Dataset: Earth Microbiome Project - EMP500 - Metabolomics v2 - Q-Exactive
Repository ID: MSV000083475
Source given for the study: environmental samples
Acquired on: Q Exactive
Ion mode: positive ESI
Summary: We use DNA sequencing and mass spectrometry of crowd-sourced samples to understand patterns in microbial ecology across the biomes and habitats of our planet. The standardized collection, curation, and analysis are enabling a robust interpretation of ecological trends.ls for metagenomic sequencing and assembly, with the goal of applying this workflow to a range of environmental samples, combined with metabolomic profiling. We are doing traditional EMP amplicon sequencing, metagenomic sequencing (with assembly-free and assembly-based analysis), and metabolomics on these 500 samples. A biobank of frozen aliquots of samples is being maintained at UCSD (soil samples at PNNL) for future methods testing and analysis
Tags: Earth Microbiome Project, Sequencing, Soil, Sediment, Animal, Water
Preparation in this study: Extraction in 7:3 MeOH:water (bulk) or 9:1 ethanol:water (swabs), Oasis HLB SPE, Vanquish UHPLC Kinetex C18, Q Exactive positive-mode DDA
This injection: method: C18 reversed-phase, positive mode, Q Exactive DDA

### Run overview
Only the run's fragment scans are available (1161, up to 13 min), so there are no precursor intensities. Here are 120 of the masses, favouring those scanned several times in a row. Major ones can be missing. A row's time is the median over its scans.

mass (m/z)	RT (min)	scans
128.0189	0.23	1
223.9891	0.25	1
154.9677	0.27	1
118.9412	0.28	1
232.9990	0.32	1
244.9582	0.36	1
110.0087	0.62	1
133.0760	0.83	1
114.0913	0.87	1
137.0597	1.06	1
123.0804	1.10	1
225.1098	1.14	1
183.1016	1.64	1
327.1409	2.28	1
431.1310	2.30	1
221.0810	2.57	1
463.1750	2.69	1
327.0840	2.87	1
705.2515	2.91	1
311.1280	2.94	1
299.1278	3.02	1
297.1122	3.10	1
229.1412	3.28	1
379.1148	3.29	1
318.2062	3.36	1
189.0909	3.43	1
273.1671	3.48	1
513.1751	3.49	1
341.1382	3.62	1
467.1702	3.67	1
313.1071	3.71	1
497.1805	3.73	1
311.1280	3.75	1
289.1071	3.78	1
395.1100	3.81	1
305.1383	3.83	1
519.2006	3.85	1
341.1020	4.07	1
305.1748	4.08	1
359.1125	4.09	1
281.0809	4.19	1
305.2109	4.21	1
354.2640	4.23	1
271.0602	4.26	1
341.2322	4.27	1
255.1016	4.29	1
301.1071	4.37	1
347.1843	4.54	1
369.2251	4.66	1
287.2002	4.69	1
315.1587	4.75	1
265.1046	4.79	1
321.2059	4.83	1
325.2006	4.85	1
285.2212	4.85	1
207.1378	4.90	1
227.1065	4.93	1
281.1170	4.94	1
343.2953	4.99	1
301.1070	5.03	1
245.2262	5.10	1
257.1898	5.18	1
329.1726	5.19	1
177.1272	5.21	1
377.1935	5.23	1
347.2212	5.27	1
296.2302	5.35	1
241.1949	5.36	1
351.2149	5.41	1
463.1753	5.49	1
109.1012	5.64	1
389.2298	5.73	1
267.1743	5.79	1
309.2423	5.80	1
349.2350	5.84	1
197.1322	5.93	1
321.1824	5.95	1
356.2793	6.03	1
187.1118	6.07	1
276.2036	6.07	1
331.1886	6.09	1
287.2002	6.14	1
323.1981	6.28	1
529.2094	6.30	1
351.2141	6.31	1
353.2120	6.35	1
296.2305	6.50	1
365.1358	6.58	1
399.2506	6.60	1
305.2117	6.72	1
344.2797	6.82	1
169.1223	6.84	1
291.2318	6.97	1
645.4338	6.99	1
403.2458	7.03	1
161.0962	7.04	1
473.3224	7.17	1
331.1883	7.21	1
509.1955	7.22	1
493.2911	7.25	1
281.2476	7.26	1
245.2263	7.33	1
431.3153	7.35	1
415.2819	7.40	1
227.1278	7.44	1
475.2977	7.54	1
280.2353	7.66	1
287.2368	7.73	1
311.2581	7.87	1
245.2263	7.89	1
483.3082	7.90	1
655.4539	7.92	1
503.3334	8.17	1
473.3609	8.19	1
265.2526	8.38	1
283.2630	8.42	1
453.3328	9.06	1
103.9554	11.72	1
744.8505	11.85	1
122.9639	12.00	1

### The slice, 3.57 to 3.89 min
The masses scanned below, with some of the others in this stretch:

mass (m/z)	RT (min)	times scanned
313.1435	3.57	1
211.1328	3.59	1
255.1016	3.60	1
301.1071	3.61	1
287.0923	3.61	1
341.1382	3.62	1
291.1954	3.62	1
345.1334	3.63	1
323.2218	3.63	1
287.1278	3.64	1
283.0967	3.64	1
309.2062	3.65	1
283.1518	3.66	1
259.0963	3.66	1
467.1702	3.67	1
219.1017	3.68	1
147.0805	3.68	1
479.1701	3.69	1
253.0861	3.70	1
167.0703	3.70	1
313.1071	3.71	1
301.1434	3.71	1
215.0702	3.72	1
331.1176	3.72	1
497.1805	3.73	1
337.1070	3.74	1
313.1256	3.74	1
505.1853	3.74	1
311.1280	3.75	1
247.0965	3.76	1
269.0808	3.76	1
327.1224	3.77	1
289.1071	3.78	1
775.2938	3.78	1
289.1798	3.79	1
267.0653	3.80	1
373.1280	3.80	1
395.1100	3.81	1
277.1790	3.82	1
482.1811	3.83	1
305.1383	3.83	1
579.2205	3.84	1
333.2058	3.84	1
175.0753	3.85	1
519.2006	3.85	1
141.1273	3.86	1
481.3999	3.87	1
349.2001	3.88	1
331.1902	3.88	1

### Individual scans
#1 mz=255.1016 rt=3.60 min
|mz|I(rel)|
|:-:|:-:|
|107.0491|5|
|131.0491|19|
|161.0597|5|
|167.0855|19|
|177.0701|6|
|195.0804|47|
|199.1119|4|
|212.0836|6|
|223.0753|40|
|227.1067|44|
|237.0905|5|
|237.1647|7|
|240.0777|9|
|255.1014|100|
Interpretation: Composition C16H15O3+; not identified further. Estimated probability 1.00.
Annotated peaks:
  m/z 107.0491 C7H7O+ (C9H8O2 lost)
  m/z 131.0491 C9H7O+ (C7H8O2 lost)
  m/z 161.0597 C10H9O2+ (C6H6O lost)
  m/z 167.0855 C13H11+ (C3H4O3 lost)
  m/z 177.0701 C14H9+ (C2H6O3 lost)
  m/z 195.0804 C14H11O+ (C2H4O2 lost)
  m/z 199.1119 C14H15O+ (C2O2 lost)
  m/z 212.0836 C14H12O2+•
  m/z 223.0753 C15H11O2+ (CH4O lost)
  m/z 227.1067 C15H15O2+ (CO lost)
  m/z 237.0905 C16H13O2+ (H2O lost)
  m/z 240.0777 C15H12O3+•
  m/z 255.1014 C16H15O3+ precursor

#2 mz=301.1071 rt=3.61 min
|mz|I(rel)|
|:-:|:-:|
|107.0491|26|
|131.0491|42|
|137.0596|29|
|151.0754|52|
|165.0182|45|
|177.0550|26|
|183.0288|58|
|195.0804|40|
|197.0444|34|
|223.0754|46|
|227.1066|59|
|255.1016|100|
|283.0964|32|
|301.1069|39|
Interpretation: Likely formula C17H16O5 ([M+H]+, ion C17H17O5+). Estimated probability 0.83.
Annotated peaks:
  m/z 107.0491 C7H7O+ (C10H10O4 lost)
  m/z 131.0491 C9H7O+ (C8H10O4 lost)
  m/z 137.0596 C8H9O2+ (C9H8O3 lost)
  m/z 151.0754 C9H11O2+ (C8H6O3 lost)
  m/z 165.0182 C8H5O4+ (C9H12O lost)
  m/z 177.0550 C10H9O3+ (C7H8O2 lost)
  m/z 183.0288 C8H7O5+ (C9H10 lost)
  m/z 195.0804 C14H11O+ (C3H6O4 lost)
  m/z 197.0444 C9H9O5+ (C8H8 lost)
  m/z 223.0754 C15H11O2+ (C2H6O3 lost)
  m/z 227.1066 C15H15O2+ (C2H2O3 lost)
  m/z 255.1016 C16H15O3+ (CH2O2 lost)
  m/z 283.0964 C17H15O4+ (H2O lost)
  m/z 301.1069 C17H17O5+ precursor

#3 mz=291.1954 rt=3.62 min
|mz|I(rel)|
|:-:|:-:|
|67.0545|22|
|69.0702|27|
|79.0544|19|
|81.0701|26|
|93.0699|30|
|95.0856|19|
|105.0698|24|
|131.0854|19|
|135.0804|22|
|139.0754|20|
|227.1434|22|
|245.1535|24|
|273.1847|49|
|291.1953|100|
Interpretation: Composition C18H27O3+; not identified further. Estimated probability 1.00.
Annotated peaks:
  m/z 67.0545 C5H7+
  m/z 69.0702 C5H9+
  m/z 79.0544 C6H7+
  m/z 81.0701 C6H9+
  m/z 93.0699 C7H9+ (C11H18O3 lost)
  m/z 95.0856 C7H11+ (C11H16O3 lost)
  m/z 105.0698 C8H9+ (C10H18O3 lost)
  m/z 131.0854 C10H11+ (C8H16O3 lost)
  m/z 135.0804 C9H11O+ (C9H16O2 lost)
  m/z 139.0754 C8H11O2+ (C10H16O lost)
  m/z 227.1434 C16H19O+
  m/z 245.1535 C16H21O2+ (C2H6O lost)
  m/z 273.1847 C18H25O2+ (H2O lost)
  m/z 291.1953 C18H27O3+ precursor

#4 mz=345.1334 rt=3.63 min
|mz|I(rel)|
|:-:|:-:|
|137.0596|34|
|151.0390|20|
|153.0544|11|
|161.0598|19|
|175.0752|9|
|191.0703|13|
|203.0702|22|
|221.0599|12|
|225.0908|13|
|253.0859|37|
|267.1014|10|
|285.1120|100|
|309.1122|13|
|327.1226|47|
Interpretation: Likely formula C19H20O6 ([M+H]+, ion C19H21O6+). Estimated probability 0.74.
Annotated peaks:
  m/z 137.0596 C8H9O2+
  m/z 151.0390 C8H7O3+ (C11H14O3 lost)
  m/z 153.0544 C8H9O3+ (C11H12O3 lost)
  m/z 161.0598 C10H9O2+ (C9H12O4 lost)
  m/z 175.0752 C11H11O2+ (C8H10O4 lost)
  m/z 191.0703 C11H11O3+ (C8H10O3 lost)
  m/z 203.0702 C12H11O3+ (C7H10O3 lost)
  m/z 225.0908 C15H13O2+ (C4H8O4 lost)
  m/z 253.0859 C16H13O3+ (C3H8O3 lost)
  m/z 267.1014 C17H15O3+ (C2H6O3 lost)
  m/z 285.1120 C17H17O4+ (C2H4O2 lost)
  m/z 309.1122 C19H17O4+ (2 H2O lost)
  m/z 327.1226 C19H19O5+ (H2O lost)

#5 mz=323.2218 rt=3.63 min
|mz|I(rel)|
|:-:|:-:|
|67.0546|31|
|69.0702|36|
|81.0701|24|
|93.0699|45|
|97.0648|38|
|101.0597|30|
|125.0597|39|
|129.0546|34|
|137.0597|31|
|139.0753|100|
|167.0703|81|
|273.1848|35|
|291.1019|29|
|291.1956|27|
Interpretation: Composition C19H31O4+; not identified further. Estimated probability 0.99.
Annotated peaks:
  m/z 67.0546 C5H7+
  m/z 69.0702 C5H9+
  m/z 81.0701 C6H9+
  m/z 93.0699 C7H9+
  m/z 97.0648 C6H9O+
  m/z 101.0597 C5H9O2+
  m/z 125.0597 C7H9O2+ (C12H22O2 lost)
  m/z 129.0546 C6H9O3+ (C13H22O lost)
  m/z 137.0597 C8H9O2+ (C11H22O2 lost)
  m/z 139.0753 C8H11O2+ (C11H20O2 lost)
  m/z 167.0703 C9H11O3+ (C10H20O lost)
  m/z 273.1848 C18H25O2+
  m/z 291.1956 C18H27O3+ (CH4O lost)

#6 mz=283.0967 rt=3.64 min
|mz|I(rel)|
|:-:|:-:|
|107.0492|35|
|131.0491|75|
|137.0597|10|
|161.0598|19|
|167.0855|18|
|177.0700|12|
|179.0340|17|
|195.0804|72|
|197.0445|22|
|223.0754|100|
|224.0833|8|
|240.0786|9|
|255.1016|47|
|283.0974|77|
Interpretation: Composition C17H15O4+; not identified further. Estimated probability 1.00.
Annotated peaks:
  m/z 107.0492 C7H7O+ (C10H8O3 lost)
  m/z 131.0491 C9H7O+ (C8H8O3 lost)
  m/z 137.0597 C8H9O2+ (C9H6O2 lost)
  m/z 161.0598 C10H9O2+ (C7H6O2 lost)
  m/z 167.0855 C13H11+ (C4H4O4 lost)
  m/z 177.0700 C14H9+ (C3H6O4 lost)
  m/z 179.0340 C9H7O4+ (C8H8 lost)
  m/z 195.0804 C14H11O+ (C3H4O3 lost)
  m/z 223.0754 C15H11O2+ (C2H4O2 lost)
  m/z 255.1016 C16H15O3+ (CO lost)
  m/z 283.0974 C17H15O4+ precursor

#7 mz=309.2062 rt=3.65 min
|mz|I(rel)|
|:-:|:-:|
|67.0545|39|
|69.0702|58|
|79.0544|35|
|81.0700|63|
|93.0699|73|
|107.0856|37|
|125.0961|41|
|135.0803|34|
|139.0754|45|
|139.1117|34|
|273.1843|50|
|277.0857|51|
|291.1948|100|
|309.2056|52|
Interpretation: Composition C18H29O4+; not identified further. Estimated probability 0.99.
Annotated peaks:
  m/z 67.0545 C5H7+
  m/z 69.0702 C5H9+
  m/z 79.0544 C6H7+
  m/z 81.0700 C6H9+
  m/z 93.0699 C7H9+
  m/z 107.0856 C8H11+
  m/z 125.0961 C8H13O+ (C10H16O3 lost)
  m/z 135.0803 C9H11O+ (C9H18O3 lost)
  m/z 139.0754 C8H11O2+ (C10H18O2 lost)
  m/z 139.1117 C9H15O+ (C9H14O3 lost)
  m/z 273.1843 C18H25O2+ (2 H2O lost)
  m/z 291.1948 C18H27O3+ (H2O lost)
  m/z 309.2056 C18H29O4+ precursor

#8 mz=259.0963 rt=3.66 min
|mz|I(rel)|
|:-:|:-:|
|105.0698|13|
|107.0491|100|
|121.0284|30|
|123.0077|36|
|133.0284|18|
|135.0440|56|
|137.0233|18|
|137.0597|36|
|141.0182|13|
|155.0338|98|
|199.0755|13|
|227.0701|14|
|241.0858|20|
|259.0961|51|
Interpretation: Composition C15H15O4+; not identified further. Estimated probability 0.99.
Annotated peaks:
  m/z 105.0698 C8H9+ (C7H6O4 lost)
  m/z 107.0491 C7H7O+ (C8H8O3 lost)
  m/z 121.0284 C7H5O2+ (C8H10O2 lost)
  m/z 133.0284 C8H5O2+ (C7H10O2 lost)
  m/z 135.0440 C8H7O2+ (C7H8O2 lost)
  m/z 137.0233 C7H5O3+ (C8H10O lost)
  m/z 137.0597 C8H9O2+ (C7H6O2 lost)
  m/z 141.0182 C6H5O4+ (C9H10 lost)
  m/z 155.0338 C7H7O4+ (C8H8 lost)
  m/z 199.0755 C13H11O2+ (C2H4O2 lost)
  m/z 227.0701 C14H11O3+ (CH4O lost)
  m/z 241.0858 C15H13O3+ (H2O lost)
  m/z 259.0961 C15H15O4+ precursor

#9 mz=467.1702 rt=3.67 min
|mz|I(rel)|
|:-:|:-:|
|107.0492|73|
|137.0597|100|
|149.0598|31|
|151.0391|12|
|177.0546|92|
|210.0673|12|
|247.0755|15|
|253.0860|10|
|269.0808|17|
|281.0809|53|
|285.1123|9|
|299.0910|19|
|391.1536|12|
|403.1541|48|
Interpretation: Composition C26H27O8+; not identified further. Estimated probability 0.97.
Annotated peaks:
  m/z 107.0492 C7H7O+
  m/z 137.0597 C8H9O2+
  m/z 149.0598 C9H9O2+
  m/z 151.0391 C8H7O3+
  m/z 177.0546 C10H9O3+
  m/z 210.0673 C14H10O2+•
  m/z 247.0755 C17H11O2+
  m/z 253.0860 C16H13O3+
  m/z 269.0808 C16H13O4+ (C10H14O4 lost)
  m/z 281.0809 C17H13O4+ (C9H14O4 lost)
  m/z 285.1123 C17H17O4+ (C9H10O4 lost)
  m/z 299.0910 C17H15O5+ (C9H12O3 lost)
  m/z 391.1536 C24H23O5+ (C2H4O3 lost)
  m/z 403.1541 C25H23O5+ (CH2O2 + H2O lost)

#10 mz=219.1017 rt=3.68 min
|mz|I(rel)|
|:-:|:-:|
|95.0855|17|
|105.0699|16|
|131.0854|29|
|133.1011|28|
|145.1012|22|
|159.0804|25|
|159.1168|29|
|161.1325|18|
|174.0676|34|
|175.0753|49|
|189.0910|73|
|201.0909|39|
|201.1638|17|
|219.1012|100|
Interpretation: Composition C13H15O3+; not identified further. Estimated probability 1.00.
Annotated peaks:
  m/z 95.0855 C7H11+ (C6H4O3 lost)
  m/z 105.0699 C8H9+ (C5H6O3 lost)
  m/z 131.0854 C10H11+ (C3H4O3 lost)
  m/z 133.1011 C10H13+ (C3H2O3 lost)
  m/z 145.1012 C11H13+ (C2H2O3 lost)
  m/z 159.0804 C11H11O+ (C2H4O2 lost)
  m/z 174.0676 C11H10O2+•
  m/z 175.0753 C11H11O2+ (C2H4O lost)
  m/z 189.0910 C12H13O2+ (CH2O lost)
  m/z 201.0909 C13H13O2+ (H2O lost)
  m/z 219.1012 C13H15O3+ precursor

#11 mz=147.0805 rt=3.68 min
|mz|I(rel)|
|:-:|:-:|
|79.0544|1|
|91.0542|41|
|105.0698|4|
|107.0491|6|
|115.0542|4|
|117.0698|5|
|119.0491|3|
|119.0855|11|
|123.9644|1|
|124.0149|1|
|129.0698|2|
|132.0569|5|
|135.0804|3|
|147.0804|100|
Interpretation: Composition C10H11O+; not identified further. Estimated probability 1.00.
Annotated peaks:
  m/z 91.0542 C7H7+ (C3H4O lost)
  m/z 105.0698 C8H9+ (C2H2O lost)
  m/z 107.0491 C7H7O+ (C3H4 lost)
  m/z 115.0542 C9H7+ (CH4O lost)
  m/z 117.0698 C9H9+ (CH2O lost)
  m/z 119.0491 C8H7O+ (C2H4 lost)
  m/z 119.0855 C9H11+ (CO lost)
  m/z 129.0698 C10H9+ (H2O lost)
  m/z 132.0569 C9H8O+•
  m/z 147.0804 C10H11O+ precursor

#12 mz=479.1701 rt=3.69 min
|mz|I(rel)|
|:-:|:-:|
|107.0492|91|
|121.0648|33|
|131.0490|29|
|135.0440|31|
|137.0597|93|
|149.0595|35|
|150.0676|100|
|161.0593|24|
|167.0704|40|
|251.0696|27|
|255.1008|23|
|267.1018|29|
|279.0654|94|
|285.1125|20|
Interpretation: Ion formula probably C27H27O8+. Estimated probability 0.52.
Annotated peaks:
  m/z 107.0492 C7H7O+
  m/z 121.0648 C8H9O+
  m/z 131.0490 C9H7O+
  m/z 135.0440 C8H7O2+
  m/z 137.0597 C8H9O2+
  m/z 149.0595 C9H9O2+
  m/z 150.0676 C9H10O2+•
  m/z 161.0593 C10H9O2+
  m/z 167.0704 C9H11O3+
  m/z 251.0696 C16H11O3+
  m/z 255.1008 C16H15O3+
  m/z 267.1018 C17H15O3+
  m/z 279.0654 C17H11O4+
  m/z 285.1125 C17H17O4+ (C10H10O4 lost)

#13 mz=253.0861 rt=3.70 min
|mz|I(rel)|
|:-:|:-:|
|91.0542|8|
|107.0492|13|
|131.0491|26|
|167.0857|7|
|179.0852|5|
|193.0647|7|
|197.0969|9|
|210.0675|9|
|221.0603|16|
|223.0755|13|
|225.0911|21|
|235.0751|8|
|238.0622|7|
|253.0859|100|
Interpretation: Composition C16H13O3+; not identified further. Estimated probability 0.99.
Annotated peaks:
  m/z 91.0542 C7H7+ (C9H6O3 lost)
  m/z 107.0492 C7H7O+ (C9H6O2 lost)
  m/z 131.0491 C9H7O+ (C7H6O2 lost)
  m/z 167.0857 C13H11+ (C3H2O3 lost)
  m/z 179.0852 C14H11+ (C2H2O3 lost)
  m/z 193.0647 C14H9O+ (C2H4O2 lost)
  m/z 197.0969 C14H13O+ (C2O2 lost)
  m/z 210.0675 C14H10O2+•
  m/z 221.0603 C15H9O2+ (CH4O lost)
  m/z 223.0755 C15H11O2+ (CH2O lost)
  m/z 225.0911 C15H13O2+ (CO lost)
  m/z 235.0751 C16H11O2+ (H2O lost)
  m/z 238.0622 C15H10O3+•
  m/z 253.0859 C16H13O3+ precursor

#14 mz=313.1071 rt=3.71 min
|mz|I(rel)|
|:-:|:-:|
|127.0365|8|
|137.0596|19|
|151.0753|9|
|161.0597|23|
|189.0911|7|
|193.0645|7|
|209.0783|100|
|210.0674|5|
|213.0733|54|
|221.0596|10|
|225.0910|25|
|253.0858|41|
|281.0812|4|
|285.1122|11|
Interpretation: Composition C18H17O5+; not identified further. A better scan would help confirm this.

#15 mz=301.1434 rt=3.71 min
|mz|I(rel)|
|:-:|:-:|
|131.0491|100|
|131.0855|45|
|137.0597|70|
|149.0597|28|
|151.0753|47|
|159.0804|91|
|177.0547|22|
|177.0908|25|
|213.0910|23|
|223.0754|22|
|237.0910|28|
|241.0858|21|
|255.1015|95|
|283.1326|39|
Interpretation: Composition C18H21O4+; not identified further. Estimated probability 1.00.
Annotated peaks:
  m/z 131.0491 C9H7O+ (C9H14O3 lost)
  m/z 131.0855 C10H11+ (C8H10O4 lost)
  m/z 137.0597 C8H9O2+ (C10H12O2 lost)
  m/z 149.0597 C9H9O2+ (C9H12O2 lost)
  m/z 151.0753 C9H11O2+ (C9H10O2 lost)
  m/z 159.0804 C11H11O+ (C7H10O3 lost)
  m/z 177.0547 C10H9O3+ (C8H12O lost)
  m/z 177.0908 C11H13O2+ (C7H8O2 lost)
  m/z 213.0910 C14H13O2+ (C4H8O2 lost)
  m/z 223.0754 C15H11O2+
  m/z 237.0910 C16H13O2+
  m/z 241.0858 C15H13O3+ (C3H8O lost)
  m/z 255.1015 C16H15O3+ (C2H6O lost)
  m/z 283.1326 C18H19O3+ (H2O lost)

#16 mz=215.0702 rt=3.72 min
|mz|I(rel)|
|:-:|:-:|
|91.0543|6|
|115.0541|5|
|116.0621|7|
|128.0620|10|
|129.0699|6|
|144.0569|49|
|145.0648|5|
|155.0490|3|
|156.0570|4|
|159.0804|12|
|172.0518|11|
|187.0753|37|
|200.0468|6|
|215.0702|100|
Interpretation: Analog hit: 1-Naphthoic acid methyl ester | COC(=O)c1cccc2ccccc12 | [M+H]+ | delta +27.9949 | +CO. (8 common, 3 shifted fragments) Ion C13H11O3+, neutral C13H10O3. The formula is firmer than the structure.
Annotated peaks:
  m/z 115.0541 C9H7+ (C4H4O3 lost)
  m/z 116.0621 C9H8+•
  m/z 128.0620 C10H8+•
  m/z 129.0699 C10H9+ (C3H2O3 lost)
  m/z 144.0569 C10H8O+•
  m/z 145.0648 C10H9O+ (C3H2O2 lost)
  m/z 155.0490 C11H7O+ (C2H4O2 lost)
  m/z 159.0804 C11H11O+ (C2O2 lost)
  m/z 172.0518 C11H8O2+•
  m/z 187.0753 C12H11O2+ (CO lost)
  m/z 215.0702 C13H11O3+ precursor

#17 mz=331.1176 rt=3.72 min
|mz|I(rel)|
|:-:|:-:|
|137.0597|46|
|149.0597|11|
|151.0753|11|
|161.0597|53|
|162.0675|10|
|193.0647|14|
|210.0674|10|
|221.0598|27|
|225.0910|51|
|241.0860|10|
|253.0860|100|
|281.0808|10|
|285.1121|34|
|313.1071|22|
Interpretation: Likely formula C18H18O6 ([M+H]+, ion C18H19O6+). Estimated probability 0.98.
Annotated peaks:
  m/z 137.0597 C8H9O2+ (C10H10O4 lost)
  m/z 149.0597 C9H9O2+ (C9H10O4 lost)
  m/z 151.0753 C9H11O2+ (C9H8O4 lost)
  m/z 161.0597 C10H9O2+ (C8H10O4 lost)
  m/z 193.0647 C14H9O+ (C4H10O5 lost)
  m/z 210.0674 C14H10O2+•
  m/z 221.0598 C15H9O2+
  m/z 225.0910 C15H13O2+ (C3H6O4 lost)
  m/z 241.0860 C15H13O3+ (C3H6O3 lost)
  m/z 253.0860 C16H13O3+ (C2H6O3 lost)
  m/z 281.0808 C17H13O4+
  m/z 285.1121 C17H17O4+ (CH2O2 lost)
  m/z 313.1071 C18H17O5+ (H2O lost)
Structure candidates for C18H18O6 [M+H]+, most likely first:
  Ficusal, COc1cc(C2Oc3c(OC)cc(C=O)cc3C2CO)ccc1O, p=30%
  COc1cc(O)cc(C2Oc3c(OC)cc(C=O)cc3C2CO)c1, p=5%
  3,4-bis(4-hydroxy-3-methoxyphenyl)oxolan-2-one, COc1cc(C2COC(=O)C2c2ccc(O)c(OC)c2)ccc1O, p=5%
  not listed, p=60%

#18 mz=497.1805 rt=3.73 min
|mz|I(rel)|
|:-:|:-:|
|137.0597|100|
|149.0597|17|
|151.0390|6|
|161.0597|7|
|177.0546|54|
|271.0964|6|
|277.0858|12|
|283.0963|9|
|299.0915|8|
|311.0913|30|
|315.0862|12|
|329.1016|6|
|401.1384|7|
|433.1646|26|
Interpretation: Composition C27H29O9+; not identified further. Estimated probability 0.95.
Annotated peaks:
  m/z 137.0597 C8H9O2+
  m/z 149.0597 C9H9O2+
  m/z 151.0390 C8H7O3+
  m/z 161.0597 C10H9O2+
  m/z 177.0546 C10H9O3+
  m/z 271.0964 C16H15O4+
  m/z 277.0858 C18H13O3+
  m/z 283.0963 C17H15O4+
  m/z 299.0915 C17H15O5+ (C10H14O4 lost)
  m/z 311.0913 C18H15O5+ (C9H14O4 lost)
  m/z 315.0862 C17H15O6+ (C10H14O3 lost)
  m/z 329.1016 C18H17O6+ (C9H12O3 lost)
  m/z 401.1384 C25H21O5+
  m/z 433.1646 C26H25O6+ (CH2O2 + H2O lost)

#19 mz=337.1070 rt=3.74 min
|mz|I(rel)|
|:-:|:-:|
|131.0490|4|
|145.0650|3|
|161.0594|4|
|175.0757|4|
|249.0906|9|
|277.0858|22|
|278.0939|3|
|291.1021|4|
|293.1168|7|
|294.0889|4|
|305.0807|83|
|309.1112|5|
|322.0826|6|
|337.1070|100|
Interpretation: Composition C20H17O5+; not identified further. May be an in-source fragment. Estimated probability 1.00.
Annotated peaks:
  m/z 131.0490 C9H7O+
  m/z 161.0594 C10H9O2+ (C10H8O3 lost)
  m/z 175.0757 C11H11O2+ (C9H6O3 lost)
  m/z 249.0906 C17H13O2+ (C3H4O3 lost)
  m/z 277.0858 C18H13O3+ (C2H4O2 lost)
  m/z 291.1021 C19H15O3+ (CH2O2 lost)
  m/z 293.1168 C19H17O3+ (CO2 lost)
  m/z 305.0807 C19H13O4+ (CH4O lost)
  m/z 309.1112 C19H17O4+ (CO lost)
  m/z 337.1070 C20H17O5+ precursor

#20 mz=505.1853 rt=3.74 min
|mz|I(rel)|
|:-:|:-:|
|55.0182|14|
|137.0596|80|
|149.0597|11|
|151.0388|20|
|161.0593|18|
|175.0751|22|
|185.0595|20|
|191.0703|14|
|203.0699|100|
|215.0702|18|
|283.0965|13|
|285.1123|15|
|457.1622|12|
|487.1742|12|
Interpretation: Composition C29H29O8+; not identified further. Estimated probability 0.99.
Annotated peaks:
  m/z 55.0182 C3H3O+
  m/z 137.0596 C8H9O2+
  m/z 149.0597 C9H9O2+
  m/z 151.0388 C8H7O3+
  m/z 161.0593 C10H9O2+
  m/z 175.0751 C11H11O2+
  m/z 185.0595 C12H9O2+
  m/z 191.0703 C11H11O3+
  m/z 203.0699 C12H11O3+
  m/z 215.0702 C13H11O3+
  m/z 283.0965 C17H15O4+
  m/z 285.1123 C17H17O4+
  m/z 487.1742 C29H27O7+ (H2O lost)

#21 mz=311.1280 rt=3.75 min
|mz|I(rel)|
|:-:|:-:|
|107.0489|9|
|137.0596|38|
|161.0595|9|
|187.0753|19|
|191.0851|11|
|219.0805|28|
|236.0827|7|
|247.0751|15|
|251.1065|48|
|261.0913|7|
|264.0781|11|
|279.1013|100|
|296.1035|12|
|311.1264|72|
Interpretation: Composition C19H19O4+; not identified further. Estimated probability 0.99.
Annotated peaks:
  m/z 107.0489 C7H7O+
  m/z 137.0596 C8H9O2+ (C11H10O2 lost)
  m/z 161.0595 C10H9O2+ (C9H10O2 lost)
  m/z 187.0753 C12H11O2+ (C7H8O2 lost)
  m/z 191.0851 C15H11+ (C4H8O4 lost)
  m/z 219.0805 C16H11O+ (C3H8O3 lost)
  m/z 247.0751 C17H11O2+
  m/z 251.1065 C17H15O2+ (C2H4O2 lost)
  m/z 261.0913 C18H13O2+
  m/z 264.0781 C17H12O3+•
  m/z 279.1013 C18H15O3+ (CH4O lost)
  m/z 296.1035 C18H16O4+•
  m/z 311.1264 C19H19O4+ precursor

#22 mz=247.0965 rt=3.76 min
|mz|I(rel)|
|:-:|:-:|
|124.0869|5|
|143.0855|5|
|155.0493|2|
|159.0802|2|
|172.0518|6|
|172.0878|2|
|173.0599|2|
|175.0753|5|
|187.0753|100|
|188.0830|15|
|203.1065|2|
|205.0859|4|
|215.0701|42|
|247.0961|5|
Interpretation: Composition C14H15O4+; not identified further. Estimated probability 1.00.
Annotated peaks:
  m/z 143.0855 C11H11+ (C3H4O4 lost)
  m/z 175.0753 C11H11O2+ (C3H4O2 lost)
  m/z 187.0753 C12H11O2+ (C2H4O2 lost)
  m/z 188.0830 C12H12O2+•
  m/z 215.0701 C13H11O3+ (CH4O lost)
  m/z 247.0961 C14H15O4+ precursor

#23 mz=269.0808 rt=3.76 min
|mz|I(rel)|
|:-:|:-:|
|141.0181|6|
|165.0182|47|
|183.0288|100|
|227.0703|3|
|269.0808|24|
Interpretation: Ion formula probably C16H13O4+. Some main peaks are unassigned, so the spectrum may be mixed.

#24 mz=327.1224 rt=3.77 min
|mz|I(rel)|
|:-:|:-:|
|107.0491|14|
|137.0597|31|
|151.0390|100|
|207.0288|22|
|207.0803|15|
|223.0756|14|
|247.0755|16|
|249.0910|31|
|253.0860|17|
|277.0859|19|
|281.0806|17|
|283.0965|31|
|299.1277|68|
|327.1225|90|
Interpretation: Composition C19H19O5+; not identified further. Estimated probability 1.00.
Annotated peaks:
  m/z 107.0491 C7H7O+
  m/z 137.0597 C8H9O2+ (C11H10O3 lost)
  m/z 151.0390 C8H7O3+ (C11H12O2 lost)
  m/z 207.0288 C10H7O5+ (C9H12 lost)
  m/z 207.0803 C15H11O+ (C4H8O4 lost)
  m/z 223.0756 C15H11O2+ (C4H8O3 lost)
  m/z 247.0755 C17H11O2+
  m/z 249.0910 C17H13O2+ (C2H6O3 lost)
  m/z 253.0860 C16H13O3+ (C3H6O2 lost)
  m/z 277.0859 C18H13O3+
  m/z 281.0806 C17H13O4+ (C2H6O lost)
  m/z 283.0965 C17H15O4+ (C2H4O lost)
  m/z 299.1277 C18H19O4+ (CO lost)
  m/z 327.1225 C19H19O5+ precursor

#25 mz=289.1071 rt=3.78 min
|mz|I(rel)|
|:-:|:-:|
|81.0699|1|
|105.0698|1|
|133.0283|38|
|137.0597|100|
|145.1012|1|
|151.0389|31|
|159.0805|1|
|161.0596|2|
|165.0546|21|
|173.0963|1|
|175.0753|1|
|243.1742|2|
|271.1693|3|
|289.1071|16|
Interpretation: Likely formula C16H16O5 ([M+H]+, ion C16H17O5+). Estimated probability 0.98.
Annotated peaks:
  m/z 133.0283 C8H5O2+ (C8H12O3 lost)
  m/z 137.0597 C8H9O2+ (C8H8O3 lost)
  m/z 151.0389 C8H7O3+ (C8H10O2 lost)
  m/z 165.0546 C9H9O3+ (C7H8O2 lost)
  m/z 289.1071 C16H17O5+ precursor
Structure candidates for C16H16O5 [M+H]+, most likely first:
  1,2-bis(4-hydroxy-3-methoxyphenyl)ethanone, COc1cc(CC(=O)c2ccc(O)c(OC)c2)ccc1O, p=16%
  COc1ccc(C(=O)Cc2ccc(O)c(OC)c2)c(O)c1, p=3%
  not listed, p=81%

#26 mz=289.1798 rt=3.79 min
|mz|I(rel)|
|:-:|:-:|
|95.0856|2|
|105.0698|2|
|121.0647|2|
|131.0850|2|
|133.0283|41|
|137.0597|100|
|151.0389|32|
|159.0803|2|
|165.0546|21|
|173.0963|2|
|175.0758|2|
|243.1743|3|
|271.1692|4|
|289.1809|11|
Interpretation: Composition C18H25O3+; not identified further. Estimated probability 1.00.
Annotated peaks:
  m/z 133.0283 C8H5O2+ (C10H20O lost)
  m/z 137.0597 C8H9O2+ (C10H16O lost)
  m/z 151.0389 C8H7O3+ (C10H18 lost)
  m/z 165.0546 C9H9O3+ (C9H16 lost)
  m/z 289.1809 C18H25O3+ precursor

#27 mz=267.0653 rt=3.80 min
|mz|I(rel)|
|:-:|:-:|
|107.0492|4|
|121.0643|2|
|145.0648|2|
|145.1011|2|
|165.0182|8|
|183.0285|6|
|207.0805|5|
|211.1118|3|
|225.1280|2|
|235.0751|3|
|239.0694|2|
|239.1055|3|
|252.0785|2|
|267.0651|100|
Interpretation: Ion formula probably C16H11O4+.

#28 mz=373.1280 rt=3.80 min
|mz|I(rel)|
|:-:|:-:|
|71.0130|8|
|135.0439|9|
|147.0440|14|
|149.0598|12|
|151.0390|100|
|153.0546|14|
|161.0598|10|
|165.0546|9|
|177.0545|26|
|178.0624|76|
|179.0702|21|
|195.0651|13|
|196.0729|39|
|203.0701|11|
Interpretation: Composition C20H21O7+; not identified further. Estimated probability 0.98.
Annotated peaks:
  m/z 71.0130 C3H3O2+
  m/z 135.0439 C8H7O2+
  m/z 147.0440 C9H7O2+
  m/z 149.0598 C9H9O2+
  m/z 151.0390 C8H7O3+
  m/z 153.0546 C8H9O3+
  m/z 161.0598 C10H9O2+
  m/z 165.0546 C9H9O3+
  m/z 177.0545 C10H9O3+ (C10H12O4 lost)
  m/z 178.0624 C10H10O3+•
  m/z 179.0702 C10H11O3+ (C10H10O4 lost)
  m/z 195.0651 C10H11O4+ (C10H10O3 lost)
  m/z 196.0729 C10H12O4+•
  m/z 203.0701 C12H11O3+ (C8H10O4 lost)

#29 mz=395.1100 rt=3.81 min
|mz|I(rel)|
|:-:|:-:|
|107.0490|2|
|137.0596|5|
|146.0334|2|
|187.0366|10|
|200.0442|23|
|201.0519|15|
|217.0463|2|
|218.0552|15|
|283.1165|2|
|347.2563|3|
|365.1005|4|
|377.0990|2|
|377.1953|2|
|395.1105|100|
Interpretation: Likely formula C20H20O7 ([M+Na]+, ion C20H20NaO7+). Estimated probability 0.90.
Annotated peaks:
  m/z 107.0490 C7H7O+
  m/z 137.0596 C8H9O2+
  m/z 187.0366 C9H8NaO3+
  m/z 200.0442 C10H9NaO3+•
  m/z 201.0519 C10H10NaO3+ (C10H10O4 lost)
  m/z 217.0463 C10H10NaO4+ (C10H10O3 lost)
  m/z 218.0552 C10H11NaO4+•
  m/z 365.1005 C19H18NaO6+ (CH2O lost)
  m/z 377.0990 C20H18NaO6+ (H2O lost)
  m/z 395.1105 C20H20NaO7+ precursor

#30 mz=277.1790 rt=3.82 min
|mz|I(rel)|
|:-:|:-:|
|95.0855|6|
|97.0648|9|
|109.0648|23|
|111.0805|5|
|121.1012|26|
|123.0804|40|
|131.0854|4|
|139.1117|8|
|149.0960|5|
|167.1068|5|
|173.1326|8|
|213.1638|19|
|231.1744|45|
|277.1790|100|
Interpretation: Composition C17H25O3+; not identified further. Estimated probability 1.00.
Annotated peaks:
  m/z 95.0855 C7H11+ (C10H14O3 lost)
  m/z 97.0648 C6H9O+ (C11H16O2 lost)
  m/z 109.0648 C7H9O+ (C10H16O2 lost)
  m/z 111.0805 C7H11O+ (C10H14O2 lost)
  m/z 123.0804 C8H11O+ (C9H14O2 lost)
  m/z 131.0854 C10H11+ (C7H14O3 lost)
  m/z 139.1117 C9H15O+ (C8H10O2 lost)
  m/z 149.0960 C10H13O+ (C7H12O2 lost)
  m/z 167.1068 C10H15O2+ (C7H10O lost)
  m/z 173.1326 C13H17+ (C4H8O3 lost)
  m/z 213.1638 C16H21+ (CH2O2 + H2O lost)
  m/z 231.1744 C16H23O+ (CH2O2 lost)
  m/z 277.1790 C17H25O3+ precursor
Structure candidates for C17H24O3 [M+H]+, most likely first:
  13-Keto-8(14)-Podocarpen-18-oic acid, CC1(C(=O)O)CCCC2(C)C3CCC(=O)C=C3CCC12, p=26%
  not listed, p=74%

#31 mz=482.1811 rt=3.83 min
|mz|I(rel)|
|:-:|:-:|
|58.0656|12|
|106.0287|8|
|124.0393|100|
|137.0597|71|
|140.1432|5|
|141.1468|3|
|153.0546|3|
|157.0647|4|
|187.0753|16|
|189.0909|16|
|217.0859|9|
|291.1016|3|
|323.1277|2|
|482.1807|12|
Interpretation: Ranked ion formulas (unconfirmed): C26H28NO8+, score 0.88. If C26H28NO8+: assigned ions: 217.0859 C13H13O3+, 189.0909 C12H13O2+, 187.0753 C12H11O2+, 140.1432 C9H18N+, 137.0597 C8H9O2+, 124.0393 C6H6NO2+, 106.0287 C6H4NO+, 58.0656 C3H8N+.

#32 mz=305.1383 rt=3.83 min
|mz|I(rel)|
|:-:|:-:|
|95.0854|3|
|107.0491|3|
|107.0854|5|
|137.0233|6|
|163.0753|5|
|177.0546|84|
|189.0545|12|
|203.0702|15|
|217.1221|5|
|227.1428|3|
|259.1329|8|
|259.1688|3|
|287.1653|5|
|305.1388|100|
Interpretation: Composition C17H21O5+; not identified further. Estimated probability 1.00. Class: Prenol lipids.
Annotated peaks:
  m/z 107.0854 C8H11+ (C9H10O5 lost)
  m/z 137.0233 C7H5O3+ (C10H16O2 lost)
  m/z 163.0753 C10H11O2+ (C7H10O3 lost)
  m/z 177.0546 C10H9O3+ (C7H12O2 lost)
  m/z 189.0545 C11H9O3+ (C6H12O2 lost)
  m/z 203.0702 C12H11O3+ (C5H10O2 lost)
  m/z 217.1221 C14H17O2+ (C3H4O3 lost)
  m/z 259.1329 C16H19O3+ (CH2O2 lost)
  m/z 305.1388 C17H21O5+ precursor

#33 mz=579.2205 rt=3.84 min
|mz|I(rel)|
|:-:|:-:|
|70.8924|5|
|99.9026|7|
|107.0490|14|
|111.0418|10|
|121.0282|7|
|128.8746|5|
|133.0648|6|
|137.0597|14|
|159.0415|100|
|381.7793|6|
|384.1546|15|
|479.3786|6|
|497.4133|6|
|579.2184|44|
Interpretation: Ranked ion formulas (unconfirmed): C30H36NaO10+, score 0.56. The first would be C30H36O10 as [M+Na]+. If C30H36NaO10+: fragments: 159.0415 C8H8NaO2+, 137.0597 C8H9O2+, 133.0648 C9H9O+, 121.0282 C7H5O2+, 111.0418 C4H8NaO2+, 107.0490 C7H7O+.

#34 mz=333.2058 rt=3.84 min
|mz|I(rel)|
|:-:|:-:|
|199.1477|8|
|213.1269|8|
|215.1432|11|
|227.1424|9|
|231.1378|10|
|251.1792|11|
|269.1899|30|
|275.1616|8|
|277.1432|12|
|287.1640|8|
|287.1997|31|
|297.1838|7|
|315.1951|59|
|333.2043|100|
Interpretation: Likely formula C20H28O4 ([M+H]+, ion C20H29O4+). Estimated probability 0.82.
Annotated peaks:
  m/z 199.1477 C15H19+ (C5H10O4 lost)
  m/z 213.1269 C15H17O+ (C5H12O3 lost)
  m/z 215.1432 C15H19O+ (C5H10O3 lost)
  m/z 227.1424 C16H19O+ (C4H10O3 lost)
  m/z 231.1378 C15H19O2+ (C5H10O2 lost)
  m/z 251.1792 C19H23+
  m/z 269.1899 C19H25O+ (CH2O2 + H2O lost)
  m/z 277.1432 C16H21O4+ (C4H8 lost)
  m/z 287.1640 C18H23O3+ (C2H6O lost)
  m/z 287.1997 C19H27O2+ (CH2O2 lost)
  m/z 297.1838 C20H25O2+ (2 H2O lost)
  m/z 315.1951 C20H27O3+ (H2O lost)
  m/z 333.2043 C20H29O4+ precursor
Structure candidates for C20H28O4 [M+H]+, most likely first:
  C=CC1(C)CCC2=C(C(=O)CC3C(C)(C(=O)O)CCCC23C)C1O, p=5%
  CC(C)(O)c1ccc2c(c1)C(O)CC1C(C)(C(=O)O)CCCC21C, p=5%
  9-Hydroxy-15-oxokaur-16-en-19-oic acid, C=C1C(=O)C23CCC4C(C)(C(=O)O)CCCC4(C)C2(O)CCC1C3, p=3%
  not listed, p=87%

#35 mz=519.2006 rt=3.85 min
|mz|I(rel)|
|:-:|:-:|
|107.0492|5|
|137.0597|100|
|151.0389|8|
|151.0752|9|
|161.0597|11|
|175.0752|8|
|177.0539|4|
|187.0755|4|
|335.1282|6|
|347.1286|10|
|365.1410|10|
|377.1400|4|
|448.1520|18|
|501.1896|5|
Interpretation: Composition C30H31O8+; not identified further. Estimated probability 0.95.
Annotated peaks:
  m/z 107.0492 C7H7O+
  m/z 137.0597 C8H9O2+
  m/z 151.0389 C8H7O3+
  m/z 151.0752 C9H11O2+
  m/z 161.0597 C10H9O2+
  m/z 175.0752 C11H11O2+
  m/z 177.0539 C10H9O3+
  m/z 187.0755 C12H11O2+
  m/z 335.1282 C21H19O4+ (C9H12O4 lost)
  m/z 347.1286 C22H19O4+ (C8H12O4 lost)
  m/z 448.1520 C26H24O7+•
  m/z 501.1896 C30H29O7+ (H2O lost)

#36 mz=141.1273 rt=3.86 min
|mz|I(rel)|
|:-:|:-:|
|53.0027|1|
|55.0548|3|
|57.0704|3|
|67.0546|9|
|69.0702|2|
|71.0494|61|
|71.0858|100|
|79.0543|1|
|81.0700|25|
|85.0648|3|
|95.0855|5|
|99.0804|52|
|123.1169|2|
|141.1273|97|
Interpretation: Likely formula C9H16O ([M+H]+, ion C9H17O+). Estimated probability 0.75.
Annotated peaks:
  m/z 67.0546 C5H7+ (C4H10O lost)
  m/z 71.0494 C4H7O+ (C5H10 lost)
  m/z 71.0858 C5H11+ (C4H6O lost)
  m/z 81.0700 C6H9+ (C3H8O lost)
  m/z 95.0855 C7H11+ (C2H6O lost)
  m/z 99.0804 C6H11O+ (C3H6 lost)
  m/z 141.1273 C9H17O+ precursor

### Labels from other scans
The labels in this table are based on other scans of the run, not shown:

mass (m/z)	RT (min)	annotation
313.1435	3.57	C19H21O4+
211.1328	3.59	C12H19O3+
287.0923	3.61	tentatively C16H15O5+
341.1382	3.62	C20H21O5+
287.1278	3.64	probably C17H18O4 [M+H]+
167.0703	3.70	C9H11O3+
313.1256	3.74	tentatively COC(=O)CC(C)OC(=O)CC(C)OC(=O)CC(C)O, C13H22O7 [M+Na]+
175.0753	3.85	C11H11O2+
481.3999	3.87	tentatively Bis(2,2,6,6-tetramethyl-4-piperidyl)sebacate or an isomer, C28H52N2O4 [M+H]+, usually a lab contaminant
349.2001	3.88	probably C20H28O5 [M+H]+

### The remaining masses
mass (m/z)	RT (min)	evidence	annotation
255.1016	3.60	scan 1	C16H15O3+
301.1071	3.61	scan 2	probably C17H16O5 [M+H]+
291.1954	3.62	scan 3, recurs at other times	C18H27O3+ (perhaps background, or a peak's tail)
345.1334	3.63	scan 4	probably C19H20O6 [M+H]+
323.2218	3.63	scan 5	C19H31O4+
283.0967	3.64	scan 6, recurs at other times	C17H15O4+ (perhaps background, or a peak's tail)
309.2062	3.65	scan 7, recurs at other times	C18H29O4+ (perhaps background, or a peak's tail)
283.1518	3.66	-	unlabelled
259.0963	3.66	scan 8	C15H15O4+
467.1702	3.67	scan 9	C26H27O8+
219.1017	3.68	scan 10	C13H15O3+
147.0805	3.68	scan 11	C10H11O+
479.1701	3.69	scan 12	tentatively C27H27O8+
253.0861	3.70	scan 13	C16H13O3+
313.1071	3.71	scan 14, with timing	probably [M+H-H2O]+ of the molecule that gives 331.1176 (C18H18O6)
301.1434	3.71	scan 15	C18H21O4+
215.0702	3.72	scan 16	probably C13H10O3 [M+H]+
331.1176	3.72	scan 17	probably C18H18O6 [M+H]+
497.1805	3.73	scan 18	C27H29O9+
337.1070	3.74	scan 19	C20H17O5+
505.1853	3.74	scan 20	C29H29O8+
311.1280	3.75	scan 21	C19H19O4+
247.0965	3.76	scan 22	C14H15O4+
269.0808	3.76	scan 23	tentatively C16H13O4+ (the spectrum may be mixed)
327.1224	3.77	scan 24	C19H19O5+
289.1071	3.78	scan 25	probably C16H16O5 [M+H]+
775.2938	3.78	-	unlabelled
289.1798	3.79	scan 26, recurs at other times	C18H25O3+ (perhaps background, or a peak's tail)
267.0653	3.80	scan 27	tentatively C16H11O4+
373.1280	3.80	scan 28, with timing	probably [M+H]+ of the molecule that gives 395.1100 (C20H20O7)
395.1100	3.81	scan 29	probably C20H20O7 [M+Na]+
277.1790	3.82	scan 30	C17H25O3+
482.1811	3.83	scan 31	unlabelled
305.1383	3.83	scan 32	C17H21O5+
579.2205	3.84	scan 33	unlabelled
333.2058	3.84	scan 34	probably C20H28O4 [M+H]+
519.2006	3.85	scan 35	C30H31O8+
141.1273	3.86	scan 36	probably C9H16O [M+H]+
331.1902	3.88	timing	probably [M+H-H2O]+ of the molecule that gives 349.2001 (C20H28O5)

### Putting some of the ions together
- At 3.72 min, 2 masses probably come from one molecule, C18H18O6: 331.1176 [M+H]+ and 313.1071 [M+H-H2O]+.
- At 3.81 min, 2 masses probably come from one molecule, C20H20O7: 395.1100 [M+Na]+ and 373.1280 [M+H]+.
- At 3.88 min, 2 masses probably come from one molecule, C20H28O5: 349.2001 [M+H]+ and 331.1902 [M+H-H2O]+.